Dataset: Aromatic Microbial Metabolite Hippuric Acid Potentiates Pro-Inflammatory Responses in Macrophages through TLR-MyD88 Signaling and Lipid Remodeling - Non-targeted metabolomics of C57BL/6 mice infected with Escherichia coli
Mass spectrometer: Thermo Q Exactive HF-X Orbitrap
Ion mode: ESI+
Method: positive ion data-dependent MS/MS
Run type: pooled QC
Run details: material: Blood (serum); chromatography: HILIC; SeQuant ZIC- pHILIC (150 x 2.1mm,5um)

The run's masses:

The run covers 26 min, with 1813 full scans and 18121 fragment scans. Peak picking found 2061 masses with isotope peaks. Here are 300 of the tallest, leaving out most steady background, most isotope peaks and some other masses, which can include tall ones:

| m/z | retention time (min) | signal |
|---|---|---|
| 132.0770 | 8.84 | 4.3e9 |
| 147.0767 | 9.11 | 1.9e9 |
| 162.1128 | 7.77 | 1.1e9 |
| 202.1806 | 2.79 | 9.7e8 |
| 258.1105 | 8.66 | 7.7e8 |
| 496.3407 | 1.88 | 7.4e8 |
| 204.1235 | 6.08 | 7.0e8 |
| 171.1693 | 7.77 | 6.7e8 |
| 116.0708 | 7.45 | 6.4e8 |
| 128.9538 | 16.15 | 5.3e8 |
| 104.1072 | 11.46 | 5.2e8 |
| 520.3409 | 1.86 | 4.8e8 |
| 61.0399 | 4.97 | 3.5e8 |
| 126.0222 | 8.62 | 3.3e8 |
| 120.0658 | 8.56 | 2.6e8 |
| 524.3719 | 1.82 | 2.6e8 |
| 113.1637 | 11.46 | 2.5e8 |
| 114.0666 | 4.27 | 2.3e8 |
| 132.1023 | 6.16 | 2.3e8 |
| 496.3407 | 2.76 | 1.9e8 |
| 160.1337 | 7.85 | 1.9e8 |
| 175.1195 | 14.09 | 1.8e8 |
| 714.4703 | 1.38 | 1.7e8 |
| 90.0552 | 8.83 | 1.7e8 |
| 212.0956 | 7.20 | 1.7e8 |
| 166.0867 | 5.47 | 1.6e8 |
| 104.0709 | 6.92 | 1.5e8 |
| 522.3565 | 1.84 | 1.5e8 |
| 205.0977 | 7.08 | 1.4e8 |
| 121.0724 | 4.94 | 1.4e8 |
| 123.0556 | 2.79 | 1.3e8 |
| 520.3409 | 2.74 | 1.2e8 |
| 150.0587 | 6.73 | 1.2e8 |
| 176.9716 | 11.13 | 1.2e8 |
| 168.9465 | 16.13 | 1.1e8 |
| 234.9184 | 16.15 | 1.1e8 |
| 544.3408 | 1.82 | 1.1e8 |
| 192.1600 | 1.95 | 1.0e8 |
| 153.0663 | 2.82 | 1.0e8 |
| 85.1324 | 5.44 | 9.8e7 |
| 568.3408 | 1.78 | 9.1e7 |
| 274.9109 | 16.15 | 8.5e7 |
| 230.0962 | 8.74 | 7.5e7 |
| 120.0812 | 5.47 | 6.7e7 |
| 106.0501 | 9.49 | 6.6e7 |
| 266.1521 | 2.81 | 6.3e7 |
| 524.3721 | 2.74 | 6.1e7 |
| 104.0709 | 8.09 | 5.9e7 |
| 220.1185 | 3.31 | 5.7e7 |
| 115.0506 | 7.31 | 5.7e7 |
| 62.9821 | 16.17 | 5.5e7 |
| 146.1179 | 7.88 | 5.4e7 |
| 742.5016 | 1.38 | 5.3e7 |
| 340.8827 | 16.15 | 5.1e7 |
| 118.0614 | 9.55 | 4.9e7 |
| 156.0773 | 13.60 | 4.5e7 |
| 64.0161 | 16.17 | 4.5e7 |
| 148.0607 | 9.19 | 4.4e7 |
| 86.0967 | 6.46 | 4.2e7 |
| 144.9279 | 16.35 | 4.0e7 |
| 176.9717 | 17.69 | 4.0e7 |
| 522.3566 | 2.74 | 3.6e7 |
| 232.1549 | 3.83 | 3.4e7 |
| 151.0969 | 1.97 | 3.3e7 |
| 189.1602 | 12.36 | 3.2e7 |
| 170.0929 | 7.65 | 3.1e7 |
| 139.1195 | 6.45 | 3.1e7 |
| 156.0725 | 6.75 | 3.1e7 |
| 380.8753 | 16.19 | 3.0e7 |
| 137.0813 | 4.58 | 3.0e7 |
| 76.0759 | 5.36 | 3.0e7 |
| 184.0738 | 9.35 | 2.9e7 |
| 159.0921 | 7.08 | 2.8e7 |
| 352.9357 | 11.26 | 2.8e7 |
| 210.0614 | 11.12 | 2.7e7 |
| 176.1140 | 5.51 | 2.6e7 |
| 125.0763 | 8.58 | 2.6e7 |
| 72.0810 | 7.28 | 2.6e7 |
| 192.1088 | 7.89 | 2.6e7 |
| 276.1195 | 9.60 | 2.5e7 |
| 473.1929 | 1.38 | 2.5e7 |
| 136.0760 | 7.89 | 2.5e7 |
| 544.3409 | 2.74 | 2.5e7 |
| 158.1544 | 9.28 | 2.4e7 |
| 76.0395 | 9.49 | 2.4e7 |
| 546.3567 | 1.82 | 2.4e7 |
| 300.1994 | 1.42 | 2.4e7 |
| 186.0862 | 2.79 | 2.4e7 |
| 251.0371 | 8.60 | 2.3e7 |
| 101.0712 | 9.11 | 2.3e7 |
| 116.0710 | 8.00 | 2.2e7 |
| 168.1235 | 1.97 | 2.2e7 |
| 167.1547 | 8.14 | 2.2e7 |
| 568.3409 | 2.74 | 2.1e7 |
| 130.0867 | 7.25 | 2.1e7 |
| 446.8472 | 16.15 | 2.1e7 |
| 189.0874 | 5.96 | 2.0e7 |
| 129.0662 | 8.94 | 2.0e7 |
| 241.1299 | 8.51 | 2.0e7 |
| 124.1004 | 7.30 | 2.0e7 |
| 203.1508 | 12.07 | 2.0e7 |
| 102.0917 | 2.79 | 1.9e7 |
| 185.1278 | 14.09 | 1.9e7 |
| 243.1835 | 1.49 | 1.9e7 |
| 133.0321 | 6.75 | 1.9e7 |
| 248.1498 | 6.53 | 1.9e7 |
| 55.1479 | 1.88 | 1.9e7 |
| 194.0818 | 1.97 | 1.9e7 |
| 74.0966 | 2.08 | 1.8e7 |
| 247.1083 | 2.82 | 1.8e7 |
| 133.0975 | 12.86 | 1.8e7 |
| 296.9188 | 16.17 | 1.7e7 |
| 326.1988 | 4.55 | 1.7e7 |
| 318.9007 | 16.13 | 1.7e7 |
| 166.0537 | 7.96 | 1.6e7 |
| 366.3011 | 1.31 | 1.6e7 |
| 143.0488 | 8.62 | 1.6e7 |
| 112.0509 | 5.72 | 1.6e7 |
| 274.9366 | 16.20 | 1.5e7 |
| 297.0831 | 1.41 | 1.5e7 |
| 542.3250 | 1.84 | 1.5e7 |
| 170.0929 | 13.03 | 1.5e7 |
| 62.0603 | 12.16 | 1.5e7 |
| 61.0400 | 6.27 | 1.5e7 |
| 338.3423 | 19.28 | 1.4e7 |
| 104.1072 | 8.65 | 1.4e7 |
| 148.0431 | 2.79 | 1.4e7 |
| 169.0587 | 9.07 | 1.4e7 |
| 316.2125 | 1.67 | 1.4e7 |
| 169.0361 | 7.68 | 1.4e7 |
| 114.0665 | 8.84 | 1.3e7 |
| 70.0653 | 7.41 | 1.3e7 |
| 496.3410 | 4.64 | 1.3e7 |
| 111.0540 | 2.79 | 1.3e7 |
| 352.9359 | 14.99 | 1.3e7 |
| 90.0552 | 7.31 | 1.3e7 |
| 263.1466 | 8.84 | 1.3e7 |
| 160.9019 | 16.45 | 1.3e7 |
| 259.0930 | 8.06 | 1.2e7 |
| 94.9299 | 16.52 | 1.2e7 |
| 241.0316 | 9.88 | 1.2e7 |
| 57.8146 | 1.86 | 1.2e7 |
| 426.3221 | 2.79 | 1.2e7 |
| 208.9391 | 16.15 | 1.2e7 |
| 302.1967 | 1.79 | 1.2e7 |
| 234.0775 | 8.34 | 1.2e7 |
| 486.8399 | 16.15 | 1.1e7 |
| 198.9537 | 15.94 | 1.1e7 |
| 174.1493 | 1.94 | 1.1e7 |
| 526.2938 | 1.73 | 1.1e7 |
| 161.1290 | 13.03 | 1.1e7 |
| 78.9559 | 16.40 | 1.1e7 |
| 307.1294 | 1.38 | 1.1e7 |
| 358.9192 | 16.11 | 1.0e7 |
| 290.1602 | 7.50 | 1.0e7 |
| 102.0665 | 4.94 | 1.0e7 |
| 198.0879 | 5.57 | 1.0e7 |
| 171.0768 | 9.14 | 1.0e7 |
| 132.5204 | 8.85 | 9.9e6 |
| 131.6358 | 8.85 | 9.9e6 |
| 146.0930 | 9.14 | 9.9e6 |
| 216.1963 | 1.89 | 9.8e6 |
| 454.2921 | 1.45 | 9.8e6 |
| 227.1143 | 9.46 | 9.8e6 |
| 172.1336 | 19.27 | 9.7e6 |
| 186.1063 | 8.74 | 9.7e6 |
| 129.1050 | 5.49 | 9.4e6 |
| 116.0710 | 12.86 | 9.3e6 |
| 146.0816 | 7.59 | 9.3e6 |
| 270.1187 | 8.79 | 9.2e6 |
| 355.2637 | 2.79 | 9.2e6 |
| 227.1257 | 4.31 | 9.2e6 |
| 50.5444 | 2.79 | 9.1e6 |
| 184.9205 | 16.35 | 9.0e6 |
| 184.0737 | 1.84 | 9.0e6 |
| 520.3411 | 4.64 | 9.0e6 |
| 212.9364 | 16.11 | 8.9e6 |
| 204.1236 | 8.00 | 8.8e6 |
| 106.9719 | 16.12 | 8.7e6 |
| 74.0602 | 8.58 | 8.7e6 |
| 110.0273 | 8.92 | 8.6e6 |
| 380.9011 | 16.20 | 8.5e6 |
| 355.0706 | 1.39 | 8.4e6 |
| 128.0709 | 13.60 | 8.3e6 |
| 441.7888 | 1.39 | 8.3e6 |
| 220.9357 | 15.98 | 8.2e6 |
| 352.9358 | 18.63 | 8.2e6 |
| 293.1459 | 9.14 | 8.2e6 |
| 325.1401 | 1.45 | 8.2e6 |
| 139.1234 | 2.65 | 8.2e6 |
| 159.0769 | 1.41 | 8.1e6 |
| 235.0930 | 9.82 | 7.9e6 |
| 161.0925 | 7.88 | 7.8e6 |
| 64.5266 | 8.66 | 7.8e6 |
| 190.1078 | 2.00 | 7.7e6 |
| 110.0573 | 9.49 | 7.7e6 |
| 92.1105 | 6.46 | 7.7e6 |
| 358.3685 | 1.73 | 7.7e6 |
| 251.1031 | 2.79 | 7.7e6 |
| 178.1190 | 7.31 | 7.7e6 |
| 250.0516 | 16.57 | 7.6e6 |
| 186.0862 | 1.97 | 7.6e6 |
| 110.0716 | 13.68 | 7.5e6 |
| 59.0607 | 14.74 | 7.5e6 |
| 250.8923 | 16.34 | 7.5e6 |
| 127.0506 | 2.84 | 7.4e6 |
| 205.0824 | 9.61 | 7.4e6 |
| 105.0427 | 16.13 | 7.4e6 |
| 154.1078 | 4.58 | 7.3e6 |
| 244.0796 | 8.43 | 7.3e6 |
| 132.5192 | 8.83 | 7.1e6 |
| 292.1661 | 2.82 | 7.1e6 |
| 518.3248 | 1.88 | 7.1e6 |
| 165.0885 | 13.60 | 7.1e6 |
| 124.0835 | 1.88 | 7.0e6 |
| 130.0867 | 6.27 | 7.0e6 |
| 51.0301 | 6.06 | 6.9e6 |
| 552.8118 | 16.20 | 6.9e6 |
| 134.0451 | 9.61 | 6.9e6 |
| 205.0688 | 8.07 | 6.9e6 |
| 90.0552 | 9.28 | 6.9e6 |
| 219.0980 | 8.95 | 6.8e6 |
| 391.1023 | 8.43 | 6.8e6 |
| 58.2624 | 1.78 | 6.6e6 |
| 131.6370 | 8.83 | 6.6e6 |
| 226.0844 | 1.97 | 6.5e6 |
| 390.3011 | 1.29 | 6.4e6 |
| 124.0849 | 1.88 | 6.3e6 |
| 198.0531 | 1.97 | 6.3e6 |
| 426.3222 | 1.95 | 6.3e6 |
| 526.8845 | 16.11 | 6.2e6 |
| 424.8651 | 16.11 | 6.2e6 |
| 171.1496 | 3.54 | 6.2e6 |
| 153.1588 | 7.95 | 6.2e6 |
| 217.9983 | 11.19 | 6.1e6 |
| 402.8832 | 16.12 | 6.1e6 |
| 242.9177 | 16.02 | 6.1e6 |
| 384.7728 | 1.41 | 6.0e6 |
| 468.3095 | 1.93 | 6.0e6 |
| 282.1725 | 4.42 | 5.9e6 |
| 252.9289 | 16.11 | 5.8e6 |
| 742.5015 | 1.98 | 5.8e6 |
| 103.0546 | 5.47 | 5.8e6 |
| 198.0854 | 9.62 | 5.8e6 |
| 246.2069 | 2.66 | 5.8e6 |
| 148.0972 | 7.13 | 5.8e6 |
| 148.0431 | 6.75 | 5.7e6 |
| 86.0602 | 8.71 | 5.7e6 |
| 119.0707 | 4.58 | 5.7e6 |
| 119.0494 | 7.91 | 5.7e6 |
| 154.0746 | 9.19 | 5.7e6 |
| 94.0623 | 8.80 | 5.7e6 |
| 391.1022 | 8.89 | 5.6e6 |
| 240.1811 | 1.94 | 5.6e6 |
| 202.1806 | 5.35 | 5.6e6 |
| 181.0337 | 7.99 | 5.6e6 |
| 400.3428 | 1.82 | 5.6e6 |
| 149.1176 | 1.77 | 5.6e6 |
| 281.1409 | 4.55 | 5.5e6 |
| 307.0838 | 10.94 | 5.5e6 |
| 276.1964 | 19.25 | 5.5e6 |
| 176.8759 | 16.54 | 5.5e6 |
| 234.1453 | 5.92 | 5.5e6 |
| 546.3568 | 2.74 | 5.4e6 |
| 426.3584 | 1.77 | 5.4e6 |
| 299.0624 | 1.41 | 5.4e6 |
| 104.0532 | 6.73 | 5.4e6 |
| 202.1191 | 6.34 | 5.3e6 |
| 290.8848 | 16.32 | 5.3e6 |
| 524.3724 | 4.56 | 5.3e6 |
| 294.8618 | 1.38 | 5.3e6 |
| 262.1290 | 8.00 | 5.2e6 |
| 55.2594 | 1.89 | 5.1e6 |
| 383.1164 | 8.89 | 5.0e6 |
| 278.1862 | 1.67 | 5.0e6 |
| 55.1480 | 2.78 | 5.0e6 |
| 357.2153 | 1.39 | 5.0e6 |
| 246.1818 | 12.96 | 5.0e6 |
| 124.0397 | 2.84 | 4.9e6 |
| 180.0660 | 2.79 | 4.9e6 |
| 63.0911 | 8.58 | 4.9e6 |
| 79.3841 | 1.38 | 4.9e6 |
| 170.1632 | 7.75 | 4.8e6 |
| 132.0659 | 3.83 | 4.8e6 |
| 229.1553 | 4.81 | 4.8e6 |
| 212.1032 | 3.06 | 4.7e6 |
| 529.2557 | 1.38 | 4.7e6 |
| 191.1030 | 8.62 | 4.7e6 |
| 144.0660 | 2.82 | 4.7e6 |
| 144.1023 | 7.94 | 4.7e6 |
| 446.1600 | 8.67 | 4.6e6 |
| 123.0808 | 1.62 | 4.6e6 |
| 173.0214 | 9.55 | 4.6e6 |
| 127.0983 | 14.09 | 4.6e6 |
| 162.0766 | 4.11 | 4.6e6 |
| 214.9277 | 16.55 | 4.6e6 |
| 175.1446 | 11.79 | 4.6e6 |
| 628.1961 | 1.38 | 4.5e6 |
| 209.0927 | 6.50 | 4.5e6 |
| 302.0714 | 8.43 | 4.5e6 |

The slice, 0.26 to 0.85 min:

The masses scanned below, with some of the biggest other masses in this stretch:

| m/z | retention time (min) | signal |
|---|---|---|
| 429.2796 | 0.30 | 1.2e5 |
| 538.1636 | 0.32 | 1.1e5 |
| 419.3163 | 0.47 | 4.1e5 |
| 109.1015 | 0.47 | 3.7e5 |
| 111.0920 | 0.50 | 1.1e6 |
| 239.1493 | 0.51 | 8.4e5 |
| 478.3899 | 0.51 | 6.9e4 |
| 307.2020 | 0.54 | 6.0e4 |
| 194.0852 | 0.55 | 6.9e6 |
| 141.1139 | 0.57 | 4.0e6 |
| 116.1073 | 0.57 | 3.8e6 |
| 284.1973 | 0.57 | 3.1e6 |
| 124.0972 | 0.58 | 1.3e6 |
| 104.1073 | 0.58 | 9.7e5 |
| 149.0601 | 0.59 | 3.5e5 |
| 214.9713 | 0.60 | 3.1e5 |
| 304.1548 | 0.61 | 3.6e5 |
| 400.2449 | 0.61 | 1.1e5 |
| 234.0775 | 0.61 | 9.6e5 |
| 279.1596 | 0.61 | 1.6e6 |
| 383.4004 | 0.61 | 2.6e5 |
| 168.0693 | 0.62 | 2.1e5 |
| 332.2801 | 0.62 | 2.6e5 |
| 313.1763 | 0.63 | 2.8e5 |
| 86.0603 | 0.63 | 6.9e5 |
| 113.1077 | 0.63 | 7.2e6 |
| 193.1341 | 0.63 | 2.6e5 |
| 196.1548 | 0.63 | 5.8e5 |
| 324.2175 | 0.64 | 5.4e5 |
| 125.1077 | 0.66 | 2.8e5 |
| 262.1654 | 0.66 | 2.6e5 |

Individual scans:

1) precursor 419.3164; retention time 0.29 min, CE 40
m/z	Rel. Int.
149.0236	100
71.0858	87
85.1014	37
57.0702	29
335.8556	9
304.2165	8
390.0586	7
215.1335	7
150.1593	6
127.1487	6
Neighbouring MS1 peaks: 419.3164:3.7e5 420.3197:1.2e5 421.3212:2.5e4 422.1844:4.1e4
The ion is C26H43O4+. Estimated probability 1.00. Likely class: Benzene and substituted derivatives.
Peak assignments: 57.0702: C4H9+; 71.0858: C5H11+; 85.1014: C6H13+; 127.1487: C9H19+; 149.0236: C8H5O3+

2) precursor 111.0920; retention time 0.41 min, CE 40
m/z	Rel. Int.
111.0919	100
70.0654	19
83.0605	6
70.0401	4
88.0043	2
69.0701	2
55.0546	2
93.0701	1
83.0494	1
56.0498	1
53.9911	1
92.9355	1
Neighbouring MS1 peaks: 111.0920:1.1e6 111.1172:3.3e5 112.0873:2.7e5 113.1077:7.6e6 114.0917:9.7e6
The ion is C6H11N2+. Estimated probability 0.99.
Peak assignments: 55.0546: C4H7+ (C2H4N2 lost); 56.0498: C3H6N+ (C3H5N lost); 69.0701: C5H9+ (CH2N2 lost); 70.0654: C4H8N+ (C2H3N lost); 83.0605: C4H7N2+ (C2H4 lost); 111.0919: precursor

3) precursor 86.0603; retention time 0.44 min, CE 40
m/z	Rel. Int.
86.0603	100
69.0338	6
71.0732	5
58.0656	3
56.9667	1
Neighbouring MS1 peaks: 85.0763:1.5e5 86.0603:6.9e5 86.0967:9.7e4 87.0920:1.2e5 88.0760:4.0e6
The ion is C4H8NO+. Possibly formed in the source. Estimated probability 1.00.
Peak assignments: 58.0656: C3H8N+ (CO lost); 69.0338: C4H5O+ (NH3 lost); 86.0603: precursor

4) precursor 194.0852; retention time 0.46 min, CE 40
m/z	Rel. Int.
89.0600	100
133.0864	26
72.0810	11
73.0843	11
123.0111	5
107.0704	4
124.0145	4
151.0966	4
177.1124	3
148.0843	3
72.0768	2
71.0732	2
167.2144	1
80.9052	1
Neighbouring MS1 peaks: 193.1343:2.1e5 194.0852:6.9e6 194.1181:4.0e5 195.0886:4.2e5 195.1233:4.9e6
Tentative composition C7H16NO3S+. Estimated probability 0.73.
Peak assignments: 72.0810: C4H10N+; 89.0600: C4H9O2+; 107.0704: C4H11O3+ (C3H5NS lost); 123.0111: C3H7O3S+ (C4H9N lost); 133.0864: C6H13O3+ (CH3NS lost)

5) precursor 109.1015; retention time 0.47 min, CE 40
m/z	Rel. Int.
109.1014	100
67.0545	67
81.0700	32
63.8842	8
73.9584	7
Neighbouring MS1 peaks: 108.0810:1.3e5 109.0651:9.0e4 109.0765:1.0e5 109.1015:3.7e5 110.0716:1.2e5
The ion is C8H13+. Estimated probability 0.92.
Peak assignments: 67.0545: C5H7+ (C3H6 lost); 81.0700: C6H9+ (C2H4 lost); 109.1014: precursor

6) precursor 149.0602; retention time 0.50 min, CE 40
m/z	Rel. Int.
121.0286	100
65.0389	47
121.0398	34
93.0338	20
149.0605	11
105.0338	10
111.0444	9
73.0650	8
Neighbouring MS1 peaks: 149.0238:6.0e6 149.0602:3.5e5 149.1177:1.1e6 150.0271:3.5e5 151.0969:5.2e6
The ion is C9H9O2+. Estimated probability 1.00.
Ranked candidates for C9H10O3 [M+H-H2O]+: Ethyl salicylate, CCOC(=O)c1ccccc1O: 0.20; 2-Ethoxybenzoic acid, CCOc1ccccc1C(=O)O: 0.03; not listed: 0.77
Peak assignments: 65.0389: C5H5+ (C4H4O2 lost); 93.0338: C6H5O+ (C3H4O lost); 105.0338: C7H5O+ (C2H4O lost); 111.0444: C6H7O2+ (C3H2 lost); 121.0286: C7H5O2+ (C2H4 lost); 149.0605: precursor

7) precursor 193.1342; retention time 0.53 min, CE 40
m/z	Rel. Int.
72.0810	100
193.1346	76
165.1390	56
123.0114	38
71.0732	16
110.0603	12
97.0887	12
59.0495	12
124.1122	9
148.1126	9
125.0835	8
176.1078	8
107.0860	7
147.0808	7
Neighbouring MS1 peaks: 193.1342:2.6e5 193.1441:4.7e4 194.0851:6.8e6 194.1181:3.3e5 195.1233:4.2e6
The ion is C11H17N2O+. Estimated probability 0.94.
Peak assignments: 59.0495: C3H7O+; 72.0810: C4H10N+; 107.0860: C8H11+ (C3H6N2O lost); 110.0603: C6H8NO+ (C5H9N lost); 124.1122: C8H14N+ (C3H3NO lost); 147.0808: C10H11O+ (CH6N2 lost); 148.1126: C10H14N+ (CH3NO lost); 165.1390: C10H17N2+ (CO lost); 176.1078: C11H14NO+ (NH3 lost); 193.1346: precursor

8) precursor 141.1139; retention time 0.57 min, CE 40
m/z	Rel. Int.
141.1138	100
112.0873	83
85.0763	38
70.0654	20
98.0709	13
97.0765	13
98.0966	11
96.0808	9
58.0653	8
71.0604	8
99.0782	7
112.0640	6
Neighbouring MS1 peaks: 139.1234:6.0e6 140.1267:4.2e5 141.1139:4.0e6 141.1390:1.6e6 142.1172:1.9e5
Likely formula C6H12N4 ([M+H]+, ion C6H13N4+). Estimated probability 0.98.
Peak assignments: 58.0653: C3H8N+ (C3H5N3 lost); 70.0654: C4H8N+ (C2H5N3 lost); 71.0604: C3H7N2+ (C3H6N2 lost); 85.0763: C4H9N2+ (C2H4N2 lost); 97.0765: C5H9N2+ (CH4N2 lost); 98.0709: C4H8N3+ (C2H5N lost); 112.0873: C5H10N3+ (CH3N lost); 141.1138: precursor

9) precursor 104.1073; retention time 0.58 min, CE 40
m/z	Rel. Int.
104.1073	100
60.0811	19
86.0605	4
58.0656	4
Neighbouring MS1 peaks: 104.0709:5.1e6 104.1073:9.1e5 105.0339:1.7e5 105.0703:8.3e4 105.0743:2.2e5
Tentatively Choline, C[N+](C)(C)CCO or a related isomer (C5H14NO, [M]+). Estimated probability 0.61. Likely class: Organonitrogen compounds. The spectrum may be mixed.
Ranked candidates for C5H14NO [M]+: Choline, C[N+](C)(C)CCO: 0.46; not listed: 0.54
Peak assignments: 58.0656: C3H8N+ (C2H6O lost); 60.0811: C3H10N+ (C2H4O lost); 104.1073: precursor

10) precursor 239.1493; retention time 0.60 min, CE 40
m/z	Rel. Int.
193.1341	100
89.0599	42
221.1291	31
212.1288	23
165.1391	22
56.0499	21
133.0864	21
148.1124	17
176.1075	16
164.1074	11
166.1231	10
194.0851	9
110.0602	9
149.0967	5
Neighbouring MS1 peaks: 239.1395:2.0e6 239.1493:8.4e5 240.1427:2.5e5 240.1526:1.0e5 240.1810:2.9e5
Tentative composition C10H23O6+. A better scan would help confirm this. Some main peaks are unassigned, so the spectrum may be mixed. The spectrum may be mixed.

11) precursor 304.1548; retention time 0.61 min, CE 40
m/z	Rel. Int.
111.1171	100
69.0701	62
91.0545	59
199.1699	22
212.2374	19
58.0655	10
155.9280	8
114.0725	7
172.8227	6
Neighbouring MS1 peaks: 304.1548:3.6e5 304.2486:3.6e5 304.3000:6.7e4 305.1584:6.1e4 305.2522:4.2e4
Tentative composition C17H22NO4+. Estimated probability 0.79. The spectrum may be mixed.
Peak assignments: 58.0655: C3H8N+; 69.0701: C5H9+; 91.0545: C7H7+; 111.1171: C8H15+

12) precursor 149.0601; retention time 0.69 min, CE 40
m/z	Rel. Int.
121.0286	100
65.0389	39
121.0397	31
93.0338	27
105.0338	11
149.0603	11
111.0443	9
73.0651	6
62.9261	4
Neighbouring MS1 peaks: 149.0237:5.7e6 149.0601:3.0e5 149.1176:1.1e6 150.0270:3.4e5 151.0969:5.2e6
The ion is C9H9O2+. Estimated probability 1.00.
Ranked candidates for C9H10O3 [M+H-H2O]+: Ethyl salicylate, CCOC(=O)c1ccccc1O: 0.20; 2-Ethoxybenzoic acid, CCOc1ccccc1C(=O)O: 0.03; not listed: 0.77
Peak assignments: 65.0389: C5H5+ (C4H4O2 lost); 93.0338: C6H5O+ (C3H4O lost); 105.0338: C7H5O+ (C2H4O lost); 111.0443: C6H7O2+ (C3H2 lost); 121.0286: C7H5O2+ (C2H4 lost); 149.0603: precursor

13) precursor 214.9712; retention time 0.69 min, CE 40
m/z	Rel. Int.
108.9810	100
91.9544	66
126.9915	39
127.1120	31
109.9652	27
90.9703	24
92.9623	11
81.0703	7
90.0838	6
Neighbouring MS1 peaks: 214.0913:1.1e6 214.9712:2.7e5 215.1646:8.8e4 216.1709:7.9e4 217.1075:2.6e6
Likely inorganic or metal-containing ion. Estimated probability 0.80.

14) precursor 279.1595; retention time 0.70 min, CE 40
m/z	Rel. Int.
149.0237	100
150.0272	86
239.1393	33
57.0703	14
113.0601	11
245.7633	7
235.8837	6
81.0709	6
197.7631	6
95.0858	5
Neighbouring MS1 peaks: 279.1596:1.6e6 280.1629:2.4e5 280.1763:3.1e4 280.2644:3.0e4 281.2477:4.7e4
Likely formula C16H22O4 ([M+H]+, ion C16H23O4+). Estimated probability 0.97.
Peak assignments: 57.0703: C4H9+; 81.0709: C6H9+; 95.0858: C7H11+; 113.0601: C6H9O2+; 149.0237: C8H5O3+

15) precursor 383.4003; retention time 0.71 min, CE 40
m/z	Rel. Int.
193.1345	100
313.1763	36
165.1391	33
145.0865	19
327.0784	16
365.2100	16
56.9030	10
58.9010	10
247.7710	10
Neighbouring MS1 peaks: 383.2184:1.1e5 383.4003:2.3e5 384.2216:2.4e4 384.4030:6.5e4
Small ions: 165.1391 C10H17N2+, 145.0865 C7H13O3+.

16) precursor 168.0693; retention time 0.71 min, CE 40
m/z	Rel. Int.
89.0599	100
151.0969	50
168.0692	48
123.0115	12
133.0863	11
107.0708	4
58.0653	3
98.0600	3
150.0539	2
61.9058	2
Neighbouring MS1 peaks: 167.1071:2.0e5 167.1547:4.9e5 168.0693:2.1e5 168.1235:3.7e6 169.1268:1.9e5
Tentative composition C5H14NO3S+. This spectrum alone may not be enough to confirm it. Estimated probability 0.78. The spectrum may be mixed.
Peak assignments: 89.0599: C4H9O2+ (CH5NOS lost); 123.0115: C3H7O3S+ (C2H7N lost); 168.0692: precursor

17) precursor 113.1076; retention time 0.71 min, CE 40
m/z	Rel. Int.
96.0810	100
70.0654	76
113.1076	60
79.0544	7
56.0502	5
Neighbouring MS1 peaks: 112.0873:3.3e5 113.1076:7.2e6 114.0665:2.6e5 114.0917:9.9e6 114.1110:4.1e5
The ion is C6H13N2+. Estimated probability 1.00.
Ranked candidates for C6H12N2 [M+H]+: 2,4,5-trimethyl-2,3-dihydro-1H-imidazole, CC1=C(C)NC(C)N1: 0.03; 5,6-dimethyl-1,2,3,6-tetrahydropyrazine, CC1=NCCNC1C: 0.03; 1,2,3,6,7,8-hexahydro-1,4-diazocine, C1=NCCNCCC1: 0.03; 1-[(2R)-pyrrolidin-2-yl]ethanimine, CC(=N)C1CCCN1: 0.03; not listed: 0.88
Peak assignments: 56.0502: C3H6N+ (C3H7N lost); 70.0654: C4H8N+ (C2H5N lost); 96.0810: C6H10N+ (NH3 lost); 113.1076: precursor

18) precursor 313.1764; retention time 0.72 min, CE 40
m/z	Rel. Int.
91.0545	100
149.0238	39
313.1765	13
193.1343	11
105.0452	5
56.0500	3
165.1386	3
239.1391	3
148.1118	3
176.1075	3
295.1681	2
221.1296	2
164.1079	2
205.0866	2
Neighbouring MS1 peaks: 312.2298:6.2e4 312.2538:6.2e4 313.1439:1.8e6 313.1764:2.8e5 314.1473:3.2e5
Formula candidates: C15H25N2O5+ 0.95. Top candidate: [M+H]+ of C15H24N2O5. Under C15H25N2O5+: fragments: 193.1343 C11H17N2O+, 149.0238 C8H5O3+, 105.0452 C6H5N2+, 91.0545 C7H7+. The spectrum may be mixed.

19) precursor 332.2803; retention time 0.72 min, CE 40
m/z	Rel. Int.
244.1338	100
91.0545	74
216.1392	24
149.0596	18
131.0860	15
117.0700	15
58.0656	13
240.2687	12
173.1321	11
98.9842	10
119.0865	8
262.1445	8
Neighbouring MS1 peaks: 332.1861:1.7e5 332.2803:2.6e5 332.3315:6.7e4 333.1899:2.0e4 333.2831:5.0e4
Small ions: 131.0860 C10H11+, 117.0700 C9H9+, 91.0545 C7H7+, 58.0656 C3H8N+. Possible markers: 91.0545 (benzyl or tropylium).

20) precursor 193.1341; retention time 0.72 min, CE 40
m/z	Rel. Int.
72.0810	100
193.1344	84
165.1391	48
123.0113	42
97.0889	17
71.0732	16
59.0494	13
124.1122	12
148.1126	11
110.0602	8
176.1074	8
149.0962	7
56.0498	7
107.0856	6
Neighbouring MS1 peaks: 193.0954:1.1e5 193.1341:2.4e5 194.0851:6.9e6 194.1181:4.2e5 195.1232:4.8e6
The ion is C11H17N2O+. Estimated probability 0.94.
Peak assignments: 56.0498: C3H6N+; 59.0494: C3H7O+; 72.0810: C4H10N+; 107.0856: C8H11+ (C3H6N2O lost); 110.0602: C6H8NO+ (C5H9N lost); 124.1122: C8H14N+ (C3H3NO lost); 148.1126: C10H14N+ (CH3NO lost); 149.0962: C10H13O+ (CH4N2 lost); 165.1391: C10H17N2+ (CO lost); 176.1074: C11H14NO+ (NH3 lost); 193.1344: precursor

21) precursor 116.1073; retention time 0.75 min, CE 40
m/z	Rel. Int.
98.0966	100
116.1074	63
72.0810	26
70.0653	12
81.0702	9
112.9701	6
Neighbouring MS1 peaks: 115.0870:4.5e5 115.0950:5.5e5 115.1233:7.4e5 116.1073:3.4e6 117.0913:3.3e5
The ion is C6H14NO+. Estimated probability 1.00.
Peak assignments: 70.0653: C4H8N+ (C2H6O lost); 72.0810: C4H10N+ (C2H4O lost); 81.0702: C6H9+ (H2O + NH3 lost); 98.0966: C6H12N+ (H2O lost); 116.1074: precursor

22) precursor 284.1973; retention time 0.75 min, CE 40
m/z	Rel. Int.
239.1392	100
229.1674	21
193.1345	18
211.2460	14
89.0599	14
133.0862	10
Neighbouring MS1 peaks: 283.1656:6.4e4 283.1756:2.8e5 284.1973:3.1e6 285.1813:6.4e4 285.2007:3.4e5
Formula candidates: C14H26N3O3+ 0.89. Top candidate: [M+H]+ of C14H25N3O3. Under C14H26N3O3+: fragments: 239.1392 C12H19N2O3+, 193.1345 C11H17N2O+. Precursor loses C2H7N to 239.1392, C3H9NO2 to 193.1345.

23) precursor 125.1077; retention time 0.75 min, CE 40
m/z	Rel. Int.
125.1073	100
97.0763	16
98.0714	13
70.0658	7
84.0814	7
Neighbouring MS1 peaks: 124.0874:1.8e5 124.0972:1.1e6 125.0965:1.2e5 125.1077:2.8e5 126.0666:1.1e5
The ion is C7H13N2+. Estimated probability 0.99.
Peak assignments: 70.0658: C4H8N+ (C3H5N lost); 84.0814: C5H10N+ (C2H3N lost); 97.0763: C5H9N2+ (C2H4 lost); 125.1073: precursor

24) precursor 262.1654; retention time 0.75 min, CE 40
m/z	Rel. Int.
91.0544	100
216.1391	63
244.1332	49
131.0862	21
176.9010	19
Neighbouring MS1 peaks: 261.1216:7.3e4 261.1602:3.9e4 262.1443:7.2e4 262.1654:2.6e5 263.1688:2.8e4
No annotation.

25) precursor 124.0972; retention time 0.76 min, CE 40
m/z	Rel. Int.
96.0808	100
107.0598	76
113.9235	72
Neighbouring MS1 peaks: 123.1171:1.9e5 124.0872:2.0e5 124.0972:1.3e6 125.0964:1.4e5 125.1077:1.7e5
Tentative composition C4H14NO3+. Another ion of the same compound would help confirm this.

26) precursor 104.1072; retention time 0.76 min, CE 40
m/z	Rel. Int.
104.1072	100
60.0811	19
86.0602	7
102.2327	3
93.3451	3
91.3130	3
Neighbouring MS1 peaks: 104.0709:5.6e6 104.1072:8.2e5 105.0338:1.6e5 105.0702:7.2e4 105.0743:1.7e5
Likely Choline, C[N+](C)(C)CCO or a close isomer (C5H14NO, [M]+). Estimated probability 0.83. The spectrum may be mixed.
Ranked candidates for C5H14NO [M]+: Choline, C[N+](C)(C)CCO: 0.44; not listed: 0.56
Peak assignments: 60.0811: C3H10N+ (C2H4O lost); 104.1072: precursor

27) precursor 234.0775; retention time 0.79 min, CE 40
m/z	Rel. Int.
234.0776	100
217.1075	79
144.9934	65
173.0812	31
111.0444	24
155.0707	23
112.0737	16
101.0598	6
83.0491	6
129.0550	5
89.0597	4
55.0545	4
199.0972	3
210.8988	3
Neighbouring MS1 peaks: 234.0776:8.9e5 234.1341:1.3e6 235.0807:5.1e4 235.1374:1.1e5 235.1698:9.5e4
Likely formula C7H17NO4S ([M+Na]+, ion C7H17NNaO4S+). The spectrum may be mixed.

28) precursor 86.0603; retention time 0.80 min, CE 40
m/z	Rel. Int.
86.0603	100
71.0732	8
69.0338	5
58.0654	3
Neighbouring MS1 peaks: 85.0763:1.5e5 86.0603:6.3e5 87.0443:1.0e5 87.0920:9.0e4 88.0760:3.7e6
The ion is C4H8NO+. Possibly formed in the source. Estimated probability 1.00.
Peak assignments: 58.0654: C3H8N+ (CO lost); 69.0338: C4H5O+ (NH3 lost); 86.0603: precursor

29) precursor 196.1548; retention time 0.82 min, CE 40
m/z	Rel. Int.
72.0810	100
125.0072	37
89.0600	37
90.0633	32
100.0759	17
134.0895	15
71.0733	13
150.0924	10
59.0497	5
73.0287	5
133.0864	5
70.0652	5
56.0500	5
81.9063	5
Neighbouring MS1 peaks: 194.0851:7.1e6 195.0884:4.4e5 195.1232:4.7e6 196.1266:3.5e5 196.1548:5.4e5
Tentative composition C8H22NO4+. This spectrum alone may not be enough to confirm it. Estimated probability 0.81. The spectrum may be mixed.
Peak assignments: 59.0497: C3H7O+; 73.0287: C3H5O2+; 89.0600: C4H9O2+; 133.0864: C6H13O3+

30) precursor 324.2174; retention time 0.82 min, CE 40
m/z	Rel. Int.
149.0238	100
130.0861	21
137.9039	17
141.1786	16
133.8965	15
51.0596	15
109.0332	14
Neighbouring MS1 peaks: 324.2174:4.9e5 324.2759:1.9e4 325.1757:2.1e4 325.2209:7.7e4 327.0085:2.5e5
The ion is C18H30NO4+. Estimated probability 0.93.
Peak assignments: 149.0238: C8H5O3+

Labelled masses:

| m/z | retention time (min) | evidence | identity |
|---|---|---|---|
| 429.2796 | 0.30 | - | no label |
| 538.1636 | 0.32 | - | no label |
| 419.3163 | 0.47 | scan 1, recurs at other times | C26H43O4+ (perhaps background, or a peak's tail) |
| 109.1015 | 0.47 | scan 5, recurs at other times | C8H13+ (perhaps background, or a peak's tail) |
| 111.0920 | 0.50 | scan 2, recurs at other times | C6H11N2+ (perhaps background, or a peak's tail) |
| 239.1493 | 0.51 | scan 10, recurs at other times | tentatively C10H23O6+ (the spectrum may be mixed) (perhaps background, or a peak's tail) |
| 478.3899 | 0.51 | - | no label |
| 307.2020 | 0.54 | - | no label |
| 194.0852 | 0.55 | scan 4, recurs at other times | tentatively C7H16NO3S+ (perhaps background, or a peak's tail) |
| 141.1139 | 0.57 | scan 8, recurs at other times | probably C6H12N4 [M+H]+ (perhaps background, or a peak's tail) |
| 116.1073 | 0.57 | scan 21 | C6H14NO+ |
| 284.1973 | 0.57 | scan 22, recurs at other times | no label (perhaps background, or a peak's tail) |
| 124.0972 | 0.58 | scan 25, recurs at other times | tentatively C4H14NO3+ (perhaps background, or a peak's tail) |
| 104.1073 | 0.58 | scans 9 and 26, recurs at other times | likely Choline or an isomer, C5H14NO [M]+ (the spectrum may be mixed) (perhaps background, or a peak's tail) |
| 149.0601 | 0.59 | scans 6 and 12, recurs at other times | C9H9O2+ (perhaps background, or a peak's tail) |
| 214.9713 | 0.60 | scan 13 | probably an inorganic or metal-containing ion |
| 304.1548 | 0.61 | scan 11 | tentatively C17H22NO4+ (the spectrum may be mixed) |
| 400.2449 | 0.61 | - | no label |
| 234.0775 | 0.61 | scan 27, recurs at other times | probably C7H17NO4S [M+Na]+ (the spectrum may be mixed) (perhaps background, or a peak's tail) |
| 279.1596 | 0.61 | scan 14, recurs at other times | probably C16H22O4 [M+H]+ (perhaps background, or a peak's tail) |
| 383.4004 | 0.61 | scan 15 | no label |
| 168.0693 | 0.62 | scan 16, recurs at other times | tentatively C5H14NO3S+ (the spectrum may be mixed) (perhaps background, or a peak's tail) |
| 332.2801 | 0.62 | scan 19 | no label |
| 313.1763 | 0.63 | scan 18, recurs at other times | no label (perhaps background, or a peak's tail) |
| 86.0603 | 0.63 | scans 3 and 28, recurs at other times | C4H8NO+ (perhaps background, or a peak's tail) |
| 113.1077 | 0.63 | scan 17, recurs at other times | C6H13N2+ (perhaps background, or a peak's tail) |
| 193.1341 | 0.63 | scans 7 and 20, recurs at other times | C11H17N2O+ (perhaps background, or a peak's tail) |
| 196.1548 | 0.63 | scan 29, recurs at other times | tentatively C8H22NO4+ (the spectrum may be mixed) (perhaps background, or a peak's tail) |
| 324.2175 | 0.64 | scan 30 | C18H30NO4+ |
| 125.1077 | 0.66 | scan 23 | C7H13N2+ |
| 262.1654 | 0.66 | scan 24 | no label |